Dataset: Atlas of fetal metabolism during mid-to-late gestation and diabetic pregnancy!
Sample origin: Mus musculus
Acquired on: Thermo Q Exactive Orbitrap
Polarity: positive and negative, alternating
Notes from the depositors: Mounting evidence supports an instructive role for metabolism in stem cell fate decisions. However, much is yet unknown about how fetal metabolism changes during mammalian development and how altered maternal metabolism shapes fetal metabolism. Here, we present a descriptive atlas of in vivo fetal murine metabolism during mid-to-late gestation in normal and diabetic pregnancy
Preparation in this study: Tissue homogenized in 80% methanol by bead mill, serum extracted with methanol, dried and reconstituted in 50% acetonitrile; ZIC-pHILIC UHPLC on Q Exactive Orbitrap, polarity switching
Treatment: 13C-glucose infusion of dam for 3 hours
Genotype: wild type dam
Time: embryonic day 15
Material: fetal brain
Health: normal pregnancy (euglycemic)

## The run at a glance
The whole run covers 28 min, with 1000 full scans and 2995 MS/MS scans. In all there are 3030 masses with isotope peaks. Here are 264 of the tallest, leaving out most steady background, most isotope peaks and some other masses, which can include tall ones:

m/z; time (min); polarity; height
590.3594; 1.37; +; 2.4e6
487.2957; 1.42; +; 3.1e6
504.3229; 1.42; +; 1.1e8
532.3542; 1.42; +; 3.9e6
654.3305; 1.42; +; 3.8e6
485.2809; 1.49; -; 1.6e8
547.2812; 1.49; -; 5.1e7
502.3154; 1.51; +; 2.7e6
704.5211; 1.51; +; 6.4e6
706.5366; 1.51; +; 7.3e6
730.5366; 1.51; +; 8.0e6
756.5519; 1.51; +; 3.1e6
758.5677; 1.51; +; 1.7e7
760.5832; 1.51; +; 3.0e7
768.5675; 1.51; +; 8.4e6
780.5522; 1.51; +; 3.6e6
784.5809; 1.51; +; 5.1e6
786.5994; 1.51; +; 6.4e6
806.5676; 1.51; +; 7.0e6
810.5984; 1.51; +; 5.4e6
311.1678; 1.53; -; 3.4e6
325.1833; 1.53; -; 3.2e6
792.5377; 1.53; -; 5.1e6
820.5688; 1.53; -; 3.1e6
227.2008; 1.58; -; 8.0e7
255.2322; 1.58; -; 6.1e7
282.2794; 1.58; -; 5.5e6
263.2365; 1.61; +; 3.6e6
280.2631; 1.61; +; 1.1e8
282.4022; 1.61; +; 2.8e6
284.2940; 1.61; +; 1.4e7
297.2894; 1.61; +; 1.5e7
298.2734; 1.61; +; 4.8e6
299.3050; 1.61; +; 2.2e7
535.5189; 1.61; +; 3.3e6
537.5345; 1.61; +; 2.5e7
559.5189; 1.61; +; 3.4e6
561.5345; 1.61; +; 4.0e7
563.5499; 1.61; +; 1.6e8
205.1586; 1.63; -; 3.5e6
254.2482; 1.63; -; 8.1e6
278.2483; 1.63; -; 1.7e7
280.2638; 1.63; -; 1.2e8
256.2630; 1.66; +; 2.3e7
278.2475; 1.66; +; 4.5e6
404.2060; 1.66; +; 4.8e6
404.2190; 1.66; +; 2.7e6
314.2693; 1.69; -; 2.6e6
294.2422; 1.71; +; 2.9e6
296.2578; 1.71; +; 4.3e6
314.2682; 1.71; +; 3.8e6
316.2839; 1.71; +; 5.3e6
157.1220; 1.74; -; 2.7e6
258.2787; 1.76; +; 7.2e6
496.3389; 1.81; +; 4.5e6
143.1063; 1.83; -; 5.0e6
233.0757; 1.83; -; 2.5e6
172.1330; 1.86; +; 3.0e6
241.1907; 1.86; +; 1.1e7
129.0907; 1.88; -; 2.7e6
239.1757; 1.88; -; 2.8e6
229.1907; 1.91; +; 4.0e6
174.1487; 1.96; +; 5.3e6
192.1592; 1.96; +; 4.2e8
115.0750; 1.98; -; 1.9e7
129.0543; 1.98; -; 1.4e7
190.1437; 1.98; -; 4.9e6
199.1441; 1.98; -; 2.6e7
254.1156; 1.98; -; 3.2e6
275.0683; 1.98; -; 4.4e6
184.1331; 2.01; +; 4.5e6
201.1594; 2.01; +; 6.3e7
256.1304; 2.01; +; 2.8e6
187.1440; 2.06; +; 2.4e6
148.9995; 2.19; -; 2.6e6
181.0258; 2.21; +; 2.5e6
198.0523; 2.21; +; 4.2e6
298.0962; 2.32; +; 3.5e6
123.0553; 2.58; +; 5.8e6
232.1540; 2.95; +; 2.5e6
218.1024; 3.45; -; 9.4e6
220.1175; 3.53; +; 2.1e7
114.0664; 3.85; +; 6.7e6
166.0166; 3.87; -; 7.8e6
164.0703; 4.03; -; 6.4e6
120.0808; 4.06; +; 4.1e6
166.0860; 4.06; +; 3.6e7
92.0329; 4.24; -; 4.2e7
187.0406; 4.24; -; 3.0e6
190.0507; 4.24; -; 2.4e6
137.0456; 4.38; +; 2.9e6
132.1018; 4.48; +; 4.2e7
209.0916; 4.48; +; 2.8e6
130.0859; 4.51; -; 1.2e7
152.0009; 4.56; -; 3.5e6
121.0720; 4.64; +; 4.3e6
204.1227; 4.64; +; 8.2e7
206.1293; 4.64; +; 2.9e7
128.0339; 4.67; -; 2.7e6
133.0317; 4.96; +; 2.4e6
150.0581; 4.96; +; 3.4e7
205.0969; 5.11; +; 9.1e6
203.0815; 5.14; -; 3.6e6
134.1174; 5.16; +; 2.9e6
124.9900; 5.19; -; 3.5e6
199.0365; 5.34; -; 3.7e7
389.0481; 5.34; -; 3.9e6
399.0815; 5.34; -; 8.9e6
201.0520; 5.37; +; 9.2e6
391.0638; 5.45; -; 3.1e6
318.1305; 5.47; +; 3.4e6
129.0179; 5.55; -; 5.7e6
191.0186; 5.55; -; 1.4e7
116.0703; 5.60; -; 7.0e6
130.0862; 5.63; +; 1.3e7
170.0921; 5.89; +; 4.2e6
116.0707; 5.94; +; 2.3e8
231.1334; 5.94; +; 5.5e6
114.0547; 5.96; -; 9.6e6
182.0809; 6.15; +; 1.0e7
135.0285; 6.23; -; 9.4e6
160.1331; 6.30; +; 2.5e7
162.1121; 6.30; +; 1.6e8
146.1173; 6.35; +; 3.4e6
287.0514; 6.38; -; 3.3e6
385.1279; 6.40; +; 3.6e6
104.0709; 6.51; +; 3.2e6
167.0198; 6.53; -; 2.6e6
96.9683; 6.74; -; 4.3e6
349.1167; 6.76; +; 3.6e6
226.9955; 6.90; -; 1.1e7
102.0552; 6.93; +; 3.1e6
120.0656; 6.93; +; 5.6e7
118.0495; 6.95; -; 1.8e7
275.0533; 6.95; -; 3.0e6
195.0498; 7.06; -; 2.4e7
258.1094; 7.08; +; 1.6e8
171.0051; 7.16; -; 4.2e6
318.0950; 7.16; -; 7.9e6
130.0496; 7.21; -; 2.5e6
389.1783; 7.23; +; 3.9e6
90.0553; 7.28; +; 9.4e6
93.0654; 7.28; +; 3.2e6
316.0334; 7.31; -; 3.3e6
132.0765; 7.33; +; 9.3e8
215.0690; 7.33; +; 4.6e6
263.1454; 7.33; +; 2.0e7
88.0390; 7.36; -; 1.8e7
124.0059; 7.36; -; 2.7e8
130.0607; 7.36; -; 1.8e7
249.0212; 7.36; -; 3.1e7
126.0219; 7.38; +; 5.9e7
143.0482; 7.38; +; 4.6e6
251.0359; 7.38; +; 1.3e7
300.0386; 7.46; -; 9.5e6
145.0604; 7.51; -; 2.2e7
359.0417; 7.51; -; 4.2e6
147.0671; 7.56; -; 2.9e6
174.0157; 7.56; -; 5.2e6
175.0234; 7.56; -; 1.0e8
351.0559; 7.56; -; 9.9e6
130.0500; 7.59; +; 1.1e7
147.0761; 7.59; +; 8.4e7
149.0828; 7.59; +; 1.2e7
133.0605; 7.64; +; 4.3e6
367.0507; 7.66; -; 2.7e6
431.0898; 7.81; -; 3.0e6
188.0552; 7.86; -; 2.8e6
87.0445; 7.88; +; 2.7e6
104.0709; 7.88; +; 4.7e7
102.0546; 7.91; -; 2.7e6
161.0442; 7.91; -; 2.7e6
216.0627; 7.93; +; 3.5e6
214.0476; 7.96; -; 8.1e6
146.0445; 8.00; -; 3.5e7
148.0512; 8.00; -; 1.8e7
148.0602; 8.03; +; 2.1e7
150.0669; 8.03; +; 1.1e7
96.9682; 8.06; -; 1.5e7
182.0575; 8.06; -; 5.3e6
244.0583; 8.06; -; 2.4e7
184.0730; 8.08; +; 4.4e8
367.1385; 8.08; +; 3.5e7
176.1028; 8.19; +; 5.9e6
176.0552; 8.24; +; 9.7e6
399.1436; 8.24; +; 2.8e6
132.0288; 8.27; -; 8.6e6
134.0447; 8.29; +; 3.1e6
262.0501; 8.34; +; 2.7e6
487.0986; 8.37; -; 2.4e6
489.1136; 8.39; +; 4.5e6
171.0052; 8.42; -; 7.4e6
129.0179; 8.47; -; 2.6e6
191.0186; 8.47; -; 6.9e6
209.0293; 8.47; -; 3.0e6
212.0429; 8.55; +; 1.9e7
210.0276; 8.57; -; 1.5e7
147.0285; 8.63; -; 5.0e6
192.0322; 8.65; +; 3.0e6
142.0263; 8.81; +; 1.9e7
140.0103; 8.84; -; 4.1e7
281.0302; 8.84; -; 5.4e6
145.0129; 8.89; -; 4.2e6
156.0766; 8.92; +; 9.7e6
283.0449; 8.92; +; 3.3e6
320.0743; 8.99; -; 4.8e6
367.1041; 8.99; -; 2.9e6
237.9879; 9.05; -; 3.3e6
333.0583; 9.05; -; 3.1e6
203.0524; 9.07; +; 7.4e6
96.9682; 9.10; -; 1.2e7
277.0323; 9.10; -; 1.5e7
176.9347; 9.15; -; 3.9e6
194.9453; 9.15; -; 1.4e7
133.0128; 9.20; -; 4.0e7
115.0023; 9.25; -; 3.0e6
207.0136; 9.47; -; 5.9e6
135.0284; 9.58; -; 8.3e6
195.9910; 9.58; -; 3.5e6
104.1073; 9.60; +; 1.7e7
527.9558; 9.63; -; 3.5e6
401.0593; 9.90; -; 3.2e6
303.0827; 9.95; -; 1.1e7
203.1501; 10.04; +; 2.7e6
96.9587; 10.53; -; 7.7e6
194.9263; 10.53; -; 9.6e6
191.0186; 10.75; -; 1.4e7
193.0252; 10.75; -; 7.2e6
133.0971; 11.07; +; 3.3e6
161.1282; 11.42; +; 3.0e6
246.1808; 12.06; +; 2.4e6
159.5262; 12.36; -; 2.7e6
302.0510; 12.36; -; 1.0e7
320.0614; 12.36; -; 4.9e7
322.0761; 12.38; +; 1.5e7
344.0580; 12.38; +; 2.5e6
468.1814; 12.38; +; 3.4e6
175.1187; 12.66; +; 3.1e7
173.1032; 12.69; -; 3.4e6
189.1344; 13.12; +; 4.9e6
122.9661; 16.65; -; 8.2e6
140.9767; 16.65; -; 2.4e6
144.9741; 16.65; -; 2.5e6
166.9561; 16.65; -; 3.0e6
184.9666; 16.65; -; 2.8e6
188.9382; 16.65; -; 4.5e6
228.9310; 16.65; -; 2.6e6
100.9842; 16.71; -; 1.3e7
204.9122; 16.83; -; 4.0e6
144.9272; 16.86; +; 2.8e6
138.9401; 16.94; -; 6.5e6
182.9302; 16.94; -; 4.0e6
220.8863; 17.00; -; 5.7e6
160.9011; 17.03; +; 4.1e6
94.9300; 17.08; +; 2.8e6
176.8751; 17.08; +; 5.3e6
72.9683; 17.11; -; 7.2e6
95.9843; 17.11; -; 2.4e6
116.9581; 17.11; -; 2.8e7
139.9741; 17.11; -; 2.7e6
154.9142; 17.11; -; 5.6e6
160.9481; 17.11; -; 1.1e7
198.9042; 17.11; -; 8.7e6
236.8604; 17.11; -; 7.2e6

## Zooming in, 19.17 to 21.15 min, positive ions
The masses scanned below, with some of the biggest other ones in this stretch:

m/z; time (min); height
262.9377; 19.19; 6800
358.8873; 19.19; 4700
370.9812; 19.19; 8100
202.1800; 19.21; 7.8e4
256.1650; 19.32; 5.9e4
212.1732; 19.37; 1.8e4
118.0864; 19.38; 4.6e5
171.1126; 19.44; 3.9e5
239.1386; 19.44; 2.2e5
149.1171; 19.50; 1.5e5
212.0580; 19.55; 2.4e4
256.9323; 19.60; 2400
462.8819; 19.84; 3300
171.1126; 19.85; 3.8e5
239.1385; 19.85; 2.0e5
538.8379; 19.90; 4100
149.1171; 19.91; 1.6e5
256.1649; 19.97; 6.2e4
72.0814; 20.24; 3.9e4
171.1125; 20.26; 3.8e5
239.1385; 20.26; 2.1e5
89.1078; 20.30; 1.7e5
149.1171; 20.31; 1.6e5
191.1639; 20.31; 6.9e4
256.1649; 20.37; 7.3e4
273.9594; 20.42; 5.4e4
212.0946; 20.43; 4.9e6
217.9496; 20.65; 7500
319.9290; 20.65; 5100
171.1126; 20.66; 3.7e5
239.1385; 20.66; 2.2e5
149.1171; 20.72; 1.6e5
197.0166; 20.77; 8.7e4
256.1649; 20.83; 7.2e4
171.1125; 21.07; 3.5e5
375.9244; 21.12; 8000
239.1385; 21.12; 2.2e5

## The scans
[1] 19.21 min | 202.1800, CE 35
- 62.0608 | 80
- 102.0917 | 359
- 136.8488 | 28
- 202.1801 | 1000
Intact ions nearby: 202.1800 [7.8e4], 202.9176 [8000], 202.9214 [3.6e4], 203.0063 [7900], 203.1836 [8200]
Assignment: Composition C11H24NO2+; not identified further.
Structure candidates for C11H23NO2 [M+H]+, most likely first: 4-Hydroxy-1-(2-hydroxyethyl)-2,2,6,6-tetramethylpiperidine, CC1(C)CC(O)CC(C)(C)N1CCO (0.35); not listed (0.65)
Annotated peaks: 62.0608 C2H8NO+; 102.0917 C5H12NO+; 202.1801 precursor

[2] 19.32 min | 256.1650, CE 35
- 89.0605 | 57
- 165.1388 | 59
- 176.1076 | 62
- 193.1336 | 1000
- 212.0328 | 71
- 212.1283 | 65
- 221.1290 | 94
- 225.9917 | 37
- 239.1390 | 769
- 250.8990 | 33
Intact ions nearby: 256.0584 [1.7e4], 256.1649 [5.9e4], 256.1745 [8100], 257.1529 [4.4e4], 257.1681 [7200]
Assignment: C12H22N3O3+; most likely C12H18N2O3 as [M+NH4]+. No structure assigned.
Annotated peaks: 165.1388 C10H17N2+ loss of C2H5NO3; 176.1076 C11H14NO+; 193.1336 C11H17N2O+ loss of CH5NO2; 212.1283 C11H18NO3+ loss of CH4N2; 221.1290 C12H17N2O2+ loss of H2O + NH3; 239.1390 C12H19N2O3+ loss of NH3

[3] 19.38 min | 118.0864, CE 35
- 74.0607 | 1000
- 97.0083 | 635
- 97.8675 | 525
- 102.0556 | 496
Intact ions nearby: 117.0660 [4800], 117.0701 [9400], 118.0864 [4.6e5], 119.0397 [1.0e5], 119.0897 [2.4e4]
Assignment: Composition C5H12NO2+; not identified further.
Annotated peaks: 74.0607 C3H8NO+ loss of C2H4O; 102.0556 C4H8NO2+ loss of CH4

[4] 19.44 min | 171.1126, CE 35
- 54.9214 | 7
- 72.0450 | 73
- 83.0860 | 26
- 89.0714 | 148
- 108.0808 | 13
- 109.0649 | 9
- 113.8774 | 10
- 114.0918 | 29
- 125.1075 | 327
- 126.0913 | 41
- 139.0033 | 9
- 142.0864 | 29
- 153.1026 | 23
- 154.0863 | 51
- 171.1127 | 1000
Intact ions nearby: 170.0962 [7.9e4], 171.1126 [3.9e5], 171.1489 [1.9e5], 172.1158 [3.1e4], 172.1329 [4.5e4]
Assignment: Composition C8H15N2O2+; not identified further.
Structure candidates for C8H14N2O2 [M+H]+, most likely first: 1,5-diazecane-2,6-dione, O=C1CCCCNC(=O)CCN1 (0.10); not listed (0.90)
Annotated peaks: 72.0450 C3H6NO+ loss of C5H9NO; 83.0860 C6H11+ loss of C2H4N2O2; 89.0714 C3H9N2O+ loss of C5H6O; 114.0918 C6H12NO+ loss of C2H3NO; 125.1075 C7H13N2+ loss of CH2O2; 126.0913 C7H12NO+ loss of CH3NO; 142.0864 C7H12NO2+ loss of CH3N; 153.1026 C8H13N2O+ loss of H2O; 154.0863 C8H12NO2+ loss of NH3; 171.1127 precursor

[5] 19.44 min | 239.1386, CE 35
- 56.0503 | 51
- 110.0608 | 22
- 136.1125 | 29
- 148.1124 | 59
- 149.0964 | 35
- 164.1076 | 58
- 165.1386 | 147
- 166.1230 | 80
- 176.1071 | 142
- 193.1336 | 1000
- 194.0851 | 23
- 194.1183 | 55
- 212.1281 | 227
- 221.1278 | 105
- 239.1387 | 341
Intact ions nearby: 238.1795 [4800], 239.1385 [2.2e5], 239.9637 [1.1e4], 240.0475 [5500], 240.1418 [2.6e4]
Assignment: Composition C12H19N2O3+; not identified further. Likely class: Carboxylic acids and derivatives.
Structure candidates for C12H18N2O3 [M+H]+, most likely first: O=C(O)C1C2CNCC(C2)C2CCCC(=O)N21 (0.04); 2-amino-6-(2-formyl-5-methylpyrrol-1-yl)hexanoic acid, Cc1ccc(C=O)n1CCCCC(N)C(=O)O (in silico) (0.04); O=C(O)C1CC2(CN1)CC1(CCCC1)NC2=O (0.03); not listed (0.89)
Annotated peaks: 56.0503 C3H6N+; 148.1124 C10H14N+ loss of C2H5NO3; 164.1076 C10H14NO+ loss of C2H5NO2; 165.1386 C10H17N2+ loss of C2H2O3; 166.1230 C10H16NO+ loss of C2H3NO2; 176.1071 C11H14NO+ loss of CH5NO2; 193.1336 C11H17N2O+ loss of CH2O2; 194.1183 C11H16NO2+ loss of CH3NO; 212.1281 C11H18NO3+ loss of HCN; 221.1278 C12H17N2O2+ loss of H2O; 239.1387 precursor

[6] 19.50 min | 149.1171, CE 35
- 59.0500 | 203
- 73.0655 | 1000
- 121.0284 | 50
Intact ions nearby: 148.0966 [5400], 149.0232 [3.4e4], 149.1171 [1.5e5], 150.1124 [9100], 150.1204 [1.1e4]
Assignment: C7H17O3+; most likely C7H16O3 as [M+H]+. No structure assigned. Likely class: Organooxygen compounds.
Structure candidates for C7H16O3 [M+H]+, most likely first: 1-(1-methoxypropan-2-yloxy)propan-2-ol, COCC(C)OCC(C)O (0.21); 2-(2-methoxypropoxy)propan-1-ol, COC(C)COC(C)CO (0.03); not listed (0.76)
Annotated peaks: 59.0500 C3H7O+ loss of C4H10O2; 73.0655 C4H9O+ loss of C3H8O2

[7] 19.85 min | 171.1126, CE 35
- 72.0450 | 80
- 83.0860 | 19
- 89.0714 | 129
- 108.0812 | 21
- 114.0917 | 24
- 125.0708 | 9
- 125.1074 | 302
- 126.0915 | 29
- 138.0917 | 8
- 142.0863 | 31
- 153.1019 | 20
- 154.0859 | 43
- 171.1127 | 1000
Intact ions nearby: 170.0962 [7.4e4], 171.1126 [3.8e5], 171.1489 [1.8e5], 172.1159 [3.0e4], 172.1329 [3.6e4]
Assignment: Composition C8H15N2O2+; not identified further.
Structure candidates for C8H14N2O2 [M+H]+, most likely first: 1,5-diazecane-2,6-dione, O=C1CCCCNC(=O)CCN1 (0.10); not listed (0.90)
Annotated peaks: 72.0450 C3H6NO+ loss of C5H9NO; 83.0860 C6H11+ loss of C2H4N2O2; 89.0714 C3H9N2O+ loss of C5H6O; 108.0812 C7H10N+ loss of CH5NO2; 114.0917 C6H12NO+ loss of C2H3NO; 125.1074 C7H13N2+ loss of CH2O2; 126.0915 C7H12NO+ loss of CH3NO; 142.0863 C7H12NO2+ loss of CH3N; 153.1019 C8H13N2O+ loss of H2O; 154.0859 C8H12NO2+ loss of NH3; 171.1127 precursor

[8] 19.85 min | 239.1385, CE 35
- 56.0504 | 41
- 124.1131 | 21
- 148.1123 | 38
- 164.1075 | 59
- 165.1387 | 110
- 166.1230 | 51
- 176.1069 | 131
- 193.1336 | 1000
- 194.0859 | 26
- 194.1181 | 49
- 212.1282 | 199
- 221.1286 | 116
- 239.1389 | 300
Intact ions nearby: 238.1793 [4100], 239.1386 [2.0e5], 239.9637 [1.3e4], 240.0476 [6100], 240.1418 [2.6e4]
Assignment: Composition C12H19N2O3+; not identified further. Likely class: Carboxylic acids and derivatives.
Structure candidates for C12H18N2O3 [M+H]+, most likely first: O=C(O)C1C2CNCC(C2)C2CCCC(=O)N21 (0.04); 2-amino-6-(2-formyl-5-methylpyrrol-1-yl)hexanoic acid, Cc1ccc(C=O)n1CCCCC(N)C(=O)O (in silico) (0.04); O=C(O)C1CC2(CN1)CC1(CCCC1)NC2=O (0.03); not listed (0.89)
Annotated peaks: 56.0504 C3H6N+; 164.1075 C10H14NO+ loss of C2H5NO2; 165.1387 C10H17N2+ loss of C2H2O3; 166.1230 C10H16NO+ loss of C2H3NO2; 176.1069 C11H14NO+ loss of CH5NO2; 193.1336 C11H17N2O+ loss of CH2O2; 194.1181 C11H16NO2+ loss of CH3NO; 212.1282 C11H18NO3+ loss of HCN; 221.1286 C12H17N2O2+ loss of H2O; 239.1389 precursor

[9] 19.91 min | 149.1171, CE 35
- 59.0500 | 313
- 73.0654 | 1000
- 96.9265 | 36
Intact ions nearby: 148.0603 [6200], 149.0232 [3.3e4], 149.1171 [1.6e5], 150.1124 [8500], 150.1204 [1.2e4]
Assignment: Composition C7H17O3+; not identified further. Likely class: Organooxygen compounds.
Annotated peaks: 59.0500 C3H7O+ loss of C4H10O2; 73.0654 C4H9O+ loss of C3H8O2

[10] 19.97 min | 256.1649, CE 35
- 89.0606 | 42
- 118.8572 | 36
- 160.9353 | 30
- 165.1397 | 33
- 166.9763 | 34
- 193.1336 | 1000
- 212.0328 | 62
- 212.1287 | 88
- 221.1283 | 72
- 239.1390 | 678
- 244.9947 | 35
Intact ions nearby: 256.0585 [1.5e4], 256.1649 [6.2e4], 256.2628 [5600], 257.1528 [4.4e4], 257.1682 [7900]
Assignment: C12H22N3O3+; most likely C12H18N2O3 as [M+NH4]+. No structure assigned.
Annotated peaks: 193.1336 C11H17N2O+ loss of CH5NO2; 212.1287 C11H18NO3+ loss of CH4N2; 221.1283 C12H17N2O2+ loss of H2O + NH3; 239.1390 C12H19N2O3+ loss of NH3

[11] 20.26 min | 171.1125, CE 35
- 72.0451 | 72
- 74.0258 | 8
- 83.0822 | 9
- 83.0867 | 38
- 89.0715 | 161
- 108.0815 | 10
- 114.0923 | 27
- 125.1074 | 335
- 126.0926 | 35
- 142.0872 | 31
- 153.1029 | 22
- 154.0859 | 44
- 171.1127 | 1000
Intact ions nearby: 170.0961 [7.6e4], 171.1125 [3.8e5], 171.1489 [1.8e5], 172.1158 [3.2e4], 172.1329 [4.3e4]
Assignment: Composition C8H15N2O2+; not identified further.
Structure candidates for C8H14N2O2 [M+H]+, most likely first: 1,5-diazecane-2,6-dione, O=C1CCCCNC(=O)CCN1 (0.10); not listed (0.90)
Annotated peaks: 72.0451 C3H6NO+ loss of C5H9NO; 83.0867 C6H11+ loss of C2H4N2O2; 89.0715 C3H9N2O+ loss of C5H6O; 114.0923 C6H12NO+ loss of C2H3NO; 125.1074 C7H13N2+ loss of CH2O2; 142.0872 C7H12NO2+ loss of CH3N; 153.1029 C8H13N2O+ loss of H2O; 154.0859 C8H12NO2+ loss of NH3; 171.1127 precursor

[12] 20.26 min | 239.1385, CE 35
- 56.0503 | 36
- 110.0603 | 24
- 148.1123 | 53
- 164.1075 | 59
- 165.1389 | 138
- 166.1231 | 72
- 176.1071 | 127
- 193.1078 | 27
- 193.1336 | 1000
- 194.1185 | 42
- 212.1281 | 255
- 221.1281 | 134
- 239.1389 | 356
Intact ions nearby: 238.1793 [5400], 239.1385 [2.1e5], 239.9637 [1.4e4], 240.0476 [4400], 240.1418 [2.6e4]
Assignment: Composition C12H19N2O3+; not identified further. Likely class: Carboxylic acids and derivatives.
Structure candidates for C12H18N2O3 [M+H]+, most likely first: O=C(O)C1C2CNCC(C2)C2CCCC(=O)N21 (0.04); 2-amino-6-(2-formyl-5-methylpyrrol-1-yl)hexanoic acid, Cc1ccc(C=O)n1CCCCC(N)C(=O)O (in silico) (0.04); O=C(O)C1CC2(CN1)CC1(CCCC1)NC2=O (0.03); not listed (0.89)
Annotated peaks: 148.1123 C10H14N+ loss of C2H5NO3; 164.1075 C10H14NO+ loss of C2H5NO2; 165.1389 C10H17N2+ loss of C2H2O3; 166.1231 C10H16NO+ loss of C2H3NO2; 176.1071 C11H14NO+ loss of CH5NO2; 193.1336 C11H17N2O+ loss of CH2O2; 194.1185 C11H16NO2+ loss of CH3NO; 212.1281 C11H18NO3+ loss of HCN; 221.1281 C12H17N2O2+ loss of H2O; 239.1389 precursor

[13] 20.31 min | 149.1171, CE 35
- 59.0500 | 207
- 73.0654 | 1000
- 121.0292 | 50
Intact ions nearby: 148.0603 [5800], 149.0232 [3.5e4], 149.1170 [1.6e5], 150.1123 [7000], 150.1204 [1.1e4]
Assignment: C7H17O3+; most likely C7H16O3 as [M+H]+. No structure assigned. Likely class: Organooxygen compounds.
Structure candidates for C7H16O3 [M+H]+, most likely first: 1-(1-methoxypropan-2-yloxy)propan-2-ol, COCC(C)OCC(C)O (0.21); 2-(2-methoxypropoxy)propan-1-ol, COC(C)COC(C)CO (0.03); not listed (0.76)
Annotated peaks: 59.0500 C3H7O+ loss of C4H10O2; 73.0654 C4H9O+ loss of C3H8O2

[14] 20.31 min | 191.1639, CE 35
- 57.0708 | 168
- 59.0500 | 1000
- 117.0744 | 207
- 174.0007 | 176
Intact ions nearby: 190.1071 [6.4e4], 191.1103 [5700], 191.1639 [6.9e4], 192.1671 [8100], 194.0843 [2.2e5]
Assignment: C10H23O3+; most likely C10H22O3 as [M+H]+. No structure assigned. Likely class: Organooxygen compounds.
Annotated peaks: 57.0708 C4H9+; 59.0500 C3H7O+

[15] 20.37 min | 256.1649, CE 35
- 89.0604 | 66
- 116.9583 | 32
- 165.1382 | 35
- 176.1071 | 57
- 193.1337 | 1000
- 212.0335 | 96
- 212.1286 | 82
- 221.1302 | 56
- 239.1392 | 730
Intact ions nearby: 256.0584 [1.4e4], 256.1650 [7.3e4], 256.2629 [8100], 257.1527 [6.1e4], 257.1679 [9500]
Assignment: C12H22N3O3+; most likely C12H18N2O3 as [M+NH4]+. No structure assigned.
Annotated peaks: 176.1071 C11H14NO+; 193.1337 C11H17N2O+ loss of CH5NO2; 212.1286 C11H18NO3+ loss of CH4N2; 239.1392 C12H19N2O3+ loss of NH3

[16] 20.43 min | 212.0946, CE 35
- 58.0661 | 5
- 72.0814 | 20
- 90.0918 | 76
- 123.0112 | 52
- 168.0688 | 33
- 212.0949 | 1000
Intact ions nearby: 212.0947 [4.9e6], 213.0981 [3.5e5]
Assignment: Composition C7H18NO4S+; not identified further. Likely class: Organic sulfonic acids and derivatives.
Annotated peaks: 58.0661 C3H8N+; 72.0814 C4H10N+; 90.0918 C4H12NO+; 123.0112 C3H7O3S+ loss of C4H11NO; 168.0688 C5H14NO3S+ loss of C2H4O; 212.0949 precursor

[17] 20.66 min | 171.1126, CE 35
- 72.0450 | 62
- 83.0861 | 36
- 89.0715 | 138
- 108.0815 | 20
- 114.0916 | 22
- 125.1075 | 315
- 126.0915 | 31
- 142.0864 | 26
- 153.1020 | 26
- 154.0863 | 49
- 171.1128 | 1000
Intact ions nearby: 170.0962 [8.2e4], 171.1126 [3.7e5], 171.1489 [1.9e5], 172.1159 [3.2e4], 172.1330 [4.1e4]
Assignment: Composition C8H15N2O2+; not identified further.
Structure candidates for C8H14N2O2 [M+H]+, most likely first: 1,5-diazecane-2,6-dione, O=C1CCCCNC(=O)CCN1 (0.10); not listed (0.90)
Annotated peaks: 72.0450 C3H6NO+ loss of C5H9NO; 83.0861 C6H11+ loss of C2H4N2O2; 89.0715 C3H9N2O+ loss of C5H6O; 108.0815 C7H10N+ loss of CH5NO2; 114.0916 C6H12NO+ loss of C2H3NO; 125.1075 C7H13N2+ loss of CH2O2; 126.0915 C7H12NO+ loss of CH3NO; 142.0864 C7H12NO2+ loss of CH3N; 153.1020 C8H13N2O+ loss of H2O; 154.0863 C8H12NO2+ loss of NH3; 171.1128 precursor

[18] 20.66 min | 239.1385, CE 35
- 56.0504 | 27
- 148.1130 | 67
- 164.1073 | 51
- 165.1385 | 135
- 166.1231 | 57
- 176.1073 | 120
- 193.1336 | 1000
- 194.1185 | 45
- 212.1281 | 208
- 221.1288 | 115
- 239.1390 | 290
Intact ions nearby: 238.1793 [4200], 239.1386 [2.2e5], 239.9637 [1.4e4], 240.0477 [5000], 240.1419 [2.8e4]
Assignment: Composition C12H19N2O3+; not identified further. Likely class: Carboxylic acids and derivatives.
Structure candidates for C12H18N2O3 [M+H]+, most likely first: O=C(O)C1C2CNCC(C2)C2CCCC(=O)N21 (0.04); 2-amino-6-(2-formyl-5-methylpyrrol-1-yl)hexanoic acid, Cc1ccc(C=O)n1CCCCC(N)C(=O)O (in silico) (0.04); O=C(O)C1CC2(CN1)CC1(CCCC1)NC2=O (0.03); not listed (0.89)
Annotated peaks: 148.1130 C10H14N+ loss of C2H5NO3; 164.1073 C10H14NO+ loss of C2H5NO2; 165.1385 C10H17N2+ loss of C2H2O3; 166.1231 C10H16NO+ loss of C2H3NO2; 176.1073 C11H14NO+ loss of CH5NO2; 193.1336 C11H17N2O+ loss of CH2O2; 194.1185 C11H16NO2+ loss of CH3NO; 212.1281 C11H18NO3+ loss of HCN; 221.1288 C12H17N2O2+ loss of H2O; 239.1390 precursor

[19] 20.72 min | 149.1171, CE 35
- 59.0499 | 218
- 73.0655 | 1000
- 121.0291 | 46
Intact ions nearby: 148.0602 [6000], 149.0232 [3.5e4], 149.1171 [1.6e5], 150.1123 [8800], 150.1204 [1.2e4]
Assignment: C7H17O3+; most likely C7H16O3 as [M+H]+. No structure assigned. Likely class: Organooxygen compounds.
Structure candidates for C7H16O3 [M+H]+, most likely first: 1-(1-methoxypropan-2-yloxy)propan-2-ol, COCC(C)OCC(C)O (0.21); 2-(2-methoxypropoxy)propan-1-ol, COC(C)COC(C)CO (0.03); not listed (0.76)
Annotated peaks: 59.0499 C3H7O+ loss of C4H10O2; 73.0655 C4H9O+ loss of C3H8O2

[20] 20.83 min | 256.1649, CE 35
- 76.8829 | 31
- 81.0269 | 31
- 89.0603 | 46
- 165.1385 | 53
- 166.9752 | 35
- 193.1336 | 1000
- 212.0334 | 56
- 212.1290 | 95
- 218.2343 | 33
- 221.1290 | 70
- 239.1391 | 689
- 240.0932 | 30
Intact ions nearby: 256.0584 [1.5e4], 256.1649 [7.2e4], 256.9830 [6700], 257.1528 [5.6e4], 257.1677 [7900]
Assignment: C12H22N3O3+; most likely C12H18N2O3 as [M+NH4]+. No structure assigned.
Annotated peaks: 165.1385 C10H17N2+ loss of C2H5NO3; 193.1336 C11H17N2O+ loss of CH5NO2; 212.1290 C11H18NO3+ loss of CH4N2; 221.1290 C12H17N2O2+ loss of H2O + NH3; 239.1391 C12H19N2O3+ loss of NH3

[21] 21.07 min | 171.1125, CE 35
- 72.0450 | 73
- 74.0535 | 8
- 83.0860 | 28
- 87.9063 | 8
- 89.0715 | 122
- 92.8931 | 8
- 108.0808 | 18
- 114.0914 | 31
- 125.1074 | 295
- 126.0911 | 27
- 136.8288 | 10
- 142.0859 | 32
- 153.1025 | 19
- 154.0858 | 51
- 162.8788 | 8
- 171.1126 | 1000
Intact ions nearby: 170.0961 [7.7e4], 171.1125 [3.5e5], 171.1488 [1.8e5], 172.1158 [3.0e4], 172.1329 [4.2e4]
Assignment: Composition C8H15N2O2+; not identified further.
Structure candidates for C8H14N2O2 [M+H]+, most likely first: 1,5-diazecane-2,6-dione, O=C1CCCCNC(=O)CCN1 (0.10); not listed (0.90)
Annotated peaks: 72.0450 C3H6NO+ loss of C5H9NO; 83.0860 C6H11+ loss of C2H4N2O2; 89.0715 C3H9N2O+ loss of C5H6O; 108.0808 C7H10N+ loss of CH5NO2; 114.0914 C6H12NO+ loss of C2H3NO; 125.1074 C7H13N2+ loss of CH2O2; 126.0911 C7H12NO+ loss of CH3NO; 142.0859 C7H12NO2+ loss of CH3N; 153.1025 C8H13N2O+ loss of H2O; 154.0858 C8H12NO2+ loss of NH3; 171.1126 precursor

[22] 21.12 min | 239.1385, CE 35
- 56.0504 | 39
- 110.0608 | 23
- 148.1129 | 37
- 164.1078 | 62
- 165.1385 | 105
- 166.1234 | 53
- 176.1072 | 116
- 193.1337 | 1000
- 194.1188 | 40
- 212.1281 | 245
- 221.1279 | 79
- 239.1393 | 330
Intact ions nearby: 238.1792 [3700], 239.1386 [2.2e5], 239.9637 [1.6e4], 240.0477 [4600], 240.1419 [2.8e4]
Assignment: Composition C12H19N2O3+; not identified further. Likely class: Carboxylic acids and derivatives.
Structure candidates for C12H18N2O3 [M+H]+, most likely first: O=C(O)C1C2CNCC(C2)C2CCCC(=O)N21 (0.04); 2-amino-6-(2-formyl-5-methylpyrrol-1-yl)hexanoic acid, Cc1ccc(C=O)n1CCCCC(N)C(=O)O (in silico) (0.04); O=C(O)C1CC2(CN1)CC1(CCCC1)NC2=O (0.03); not listed (0.89)
Annotated peaks: 164.1078 C10H14NO+ loss of C2H5NO2; 165.1385 C10H17N2+ loss of C2H2O3; 166.1234 C10H16NO+ loss of C2H3NO2; 176.1072 C11H14NO+ loss of CH5NO2; 193.1337 C11H17N2O+ loss of CH2O2; 194.1188 C11H16NO2+ loss of CH3NO; 212.1281 C11H18NO3+ loss of HCN; 221.1279 C12H17N2O2+ loss of H2O; 239.1393 precursor

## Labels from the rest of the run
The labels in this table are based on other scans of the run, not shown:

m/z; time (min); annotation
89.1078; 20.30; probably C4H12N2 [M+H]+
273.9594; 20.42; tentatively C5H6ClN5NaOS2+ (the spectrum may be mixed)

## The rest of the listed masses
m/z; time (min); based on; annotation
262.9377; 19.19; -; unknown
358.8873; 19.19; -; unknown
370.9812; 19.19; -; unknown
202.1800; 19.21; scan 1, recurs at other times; C11H24NO2+ (perhaps background, or a peak's tail)
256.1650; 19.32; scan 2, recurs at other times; probably C12H18N2O3 [M+NH4]+ (perhaps background, or a peak's tail)
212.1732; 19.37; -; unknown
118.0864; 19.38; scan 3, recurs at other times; C5H12NO2+ (perhaps background, or a peak's tail)
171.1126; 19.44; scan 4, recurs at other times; C8H15N2O2+ (perhaps background, or a peak's tail)
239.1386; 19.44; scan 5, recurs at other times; C12H19N2O3+ (perhaps background, or a peak's tail)
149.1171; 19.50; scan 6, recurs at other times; probably C7H16O3 [M+H]+ (perhaps background, or a peak's tail)
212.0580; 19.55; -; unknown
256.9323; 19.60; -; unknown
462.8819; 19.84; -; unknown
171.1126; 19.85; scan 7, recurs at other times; C8H15N2O2+ (perhaps background, or a peak's tail)
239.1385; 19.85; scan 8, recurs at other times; C12H19N2O3+ (perhaps background, or a peak's tail)
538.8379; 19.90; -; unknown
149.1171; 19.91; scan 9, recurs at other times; C7H17O3+ (perhaps background, or a peak's tail)
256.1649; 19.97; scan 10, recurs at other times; probably C12H18N2O3 [M+NH4]+ (perhaps background, or a peak's tail)
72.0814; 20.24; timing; probably [M+H-NH3]+ of the molecule that gives 89.1078 (C4H12N2)
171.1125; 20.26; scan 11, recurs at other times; C8H15N2O2+ (perhaps background, or a peak's tail)
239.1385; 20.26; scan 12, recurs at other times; C12H19N2O3+ (perhaps background, or a peak's tail)
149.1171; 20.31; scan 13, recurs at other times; probably C7H16O3 [M+H]+ (perhaps background, or a peak's tail)
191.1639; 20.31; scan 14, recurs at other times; probably C10H22O3 [M+H]+ (perhaps background, or a peak's tail)
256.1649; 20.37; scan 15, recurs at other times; probably C12H18N2O3 [M+NH4]+ (perhaps background, or a peak's tail)
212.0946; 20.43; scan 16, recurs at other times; C7H18NO4S+ (perhaps background, or a peak's tail)
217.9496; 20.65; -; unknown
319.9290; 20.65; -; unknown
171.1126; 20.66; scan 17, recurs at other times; C8H15N2O2+ (perhaps background, or a peak's tail)
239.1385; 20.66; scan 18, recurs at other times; C12H19N2O3+ (perhaps background, or a peak's tail)
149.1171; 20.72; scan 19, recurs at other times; probably C7H16O3 [M+H]+ (perhaps background, or a peak's tail)
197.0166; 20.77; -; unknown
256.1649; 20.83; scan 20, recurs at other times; probably C12H18N2O3 [M+NH4]+ (perhaps background, or a peak's tail)
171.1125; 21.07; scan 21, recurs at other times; C8H15N2O2+ (perhaps background, or a peak's tail)
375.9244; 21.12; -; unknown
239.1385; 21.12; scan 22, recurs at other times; C12H19N2O3+ (perhaps background, or a peak's tail)

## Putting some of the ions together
- At 20.30 min, 2 masses probably come from one molecule, C4H12N2: 89.1078 [M+H]+ and 72.0814 [M+H-NH3]+.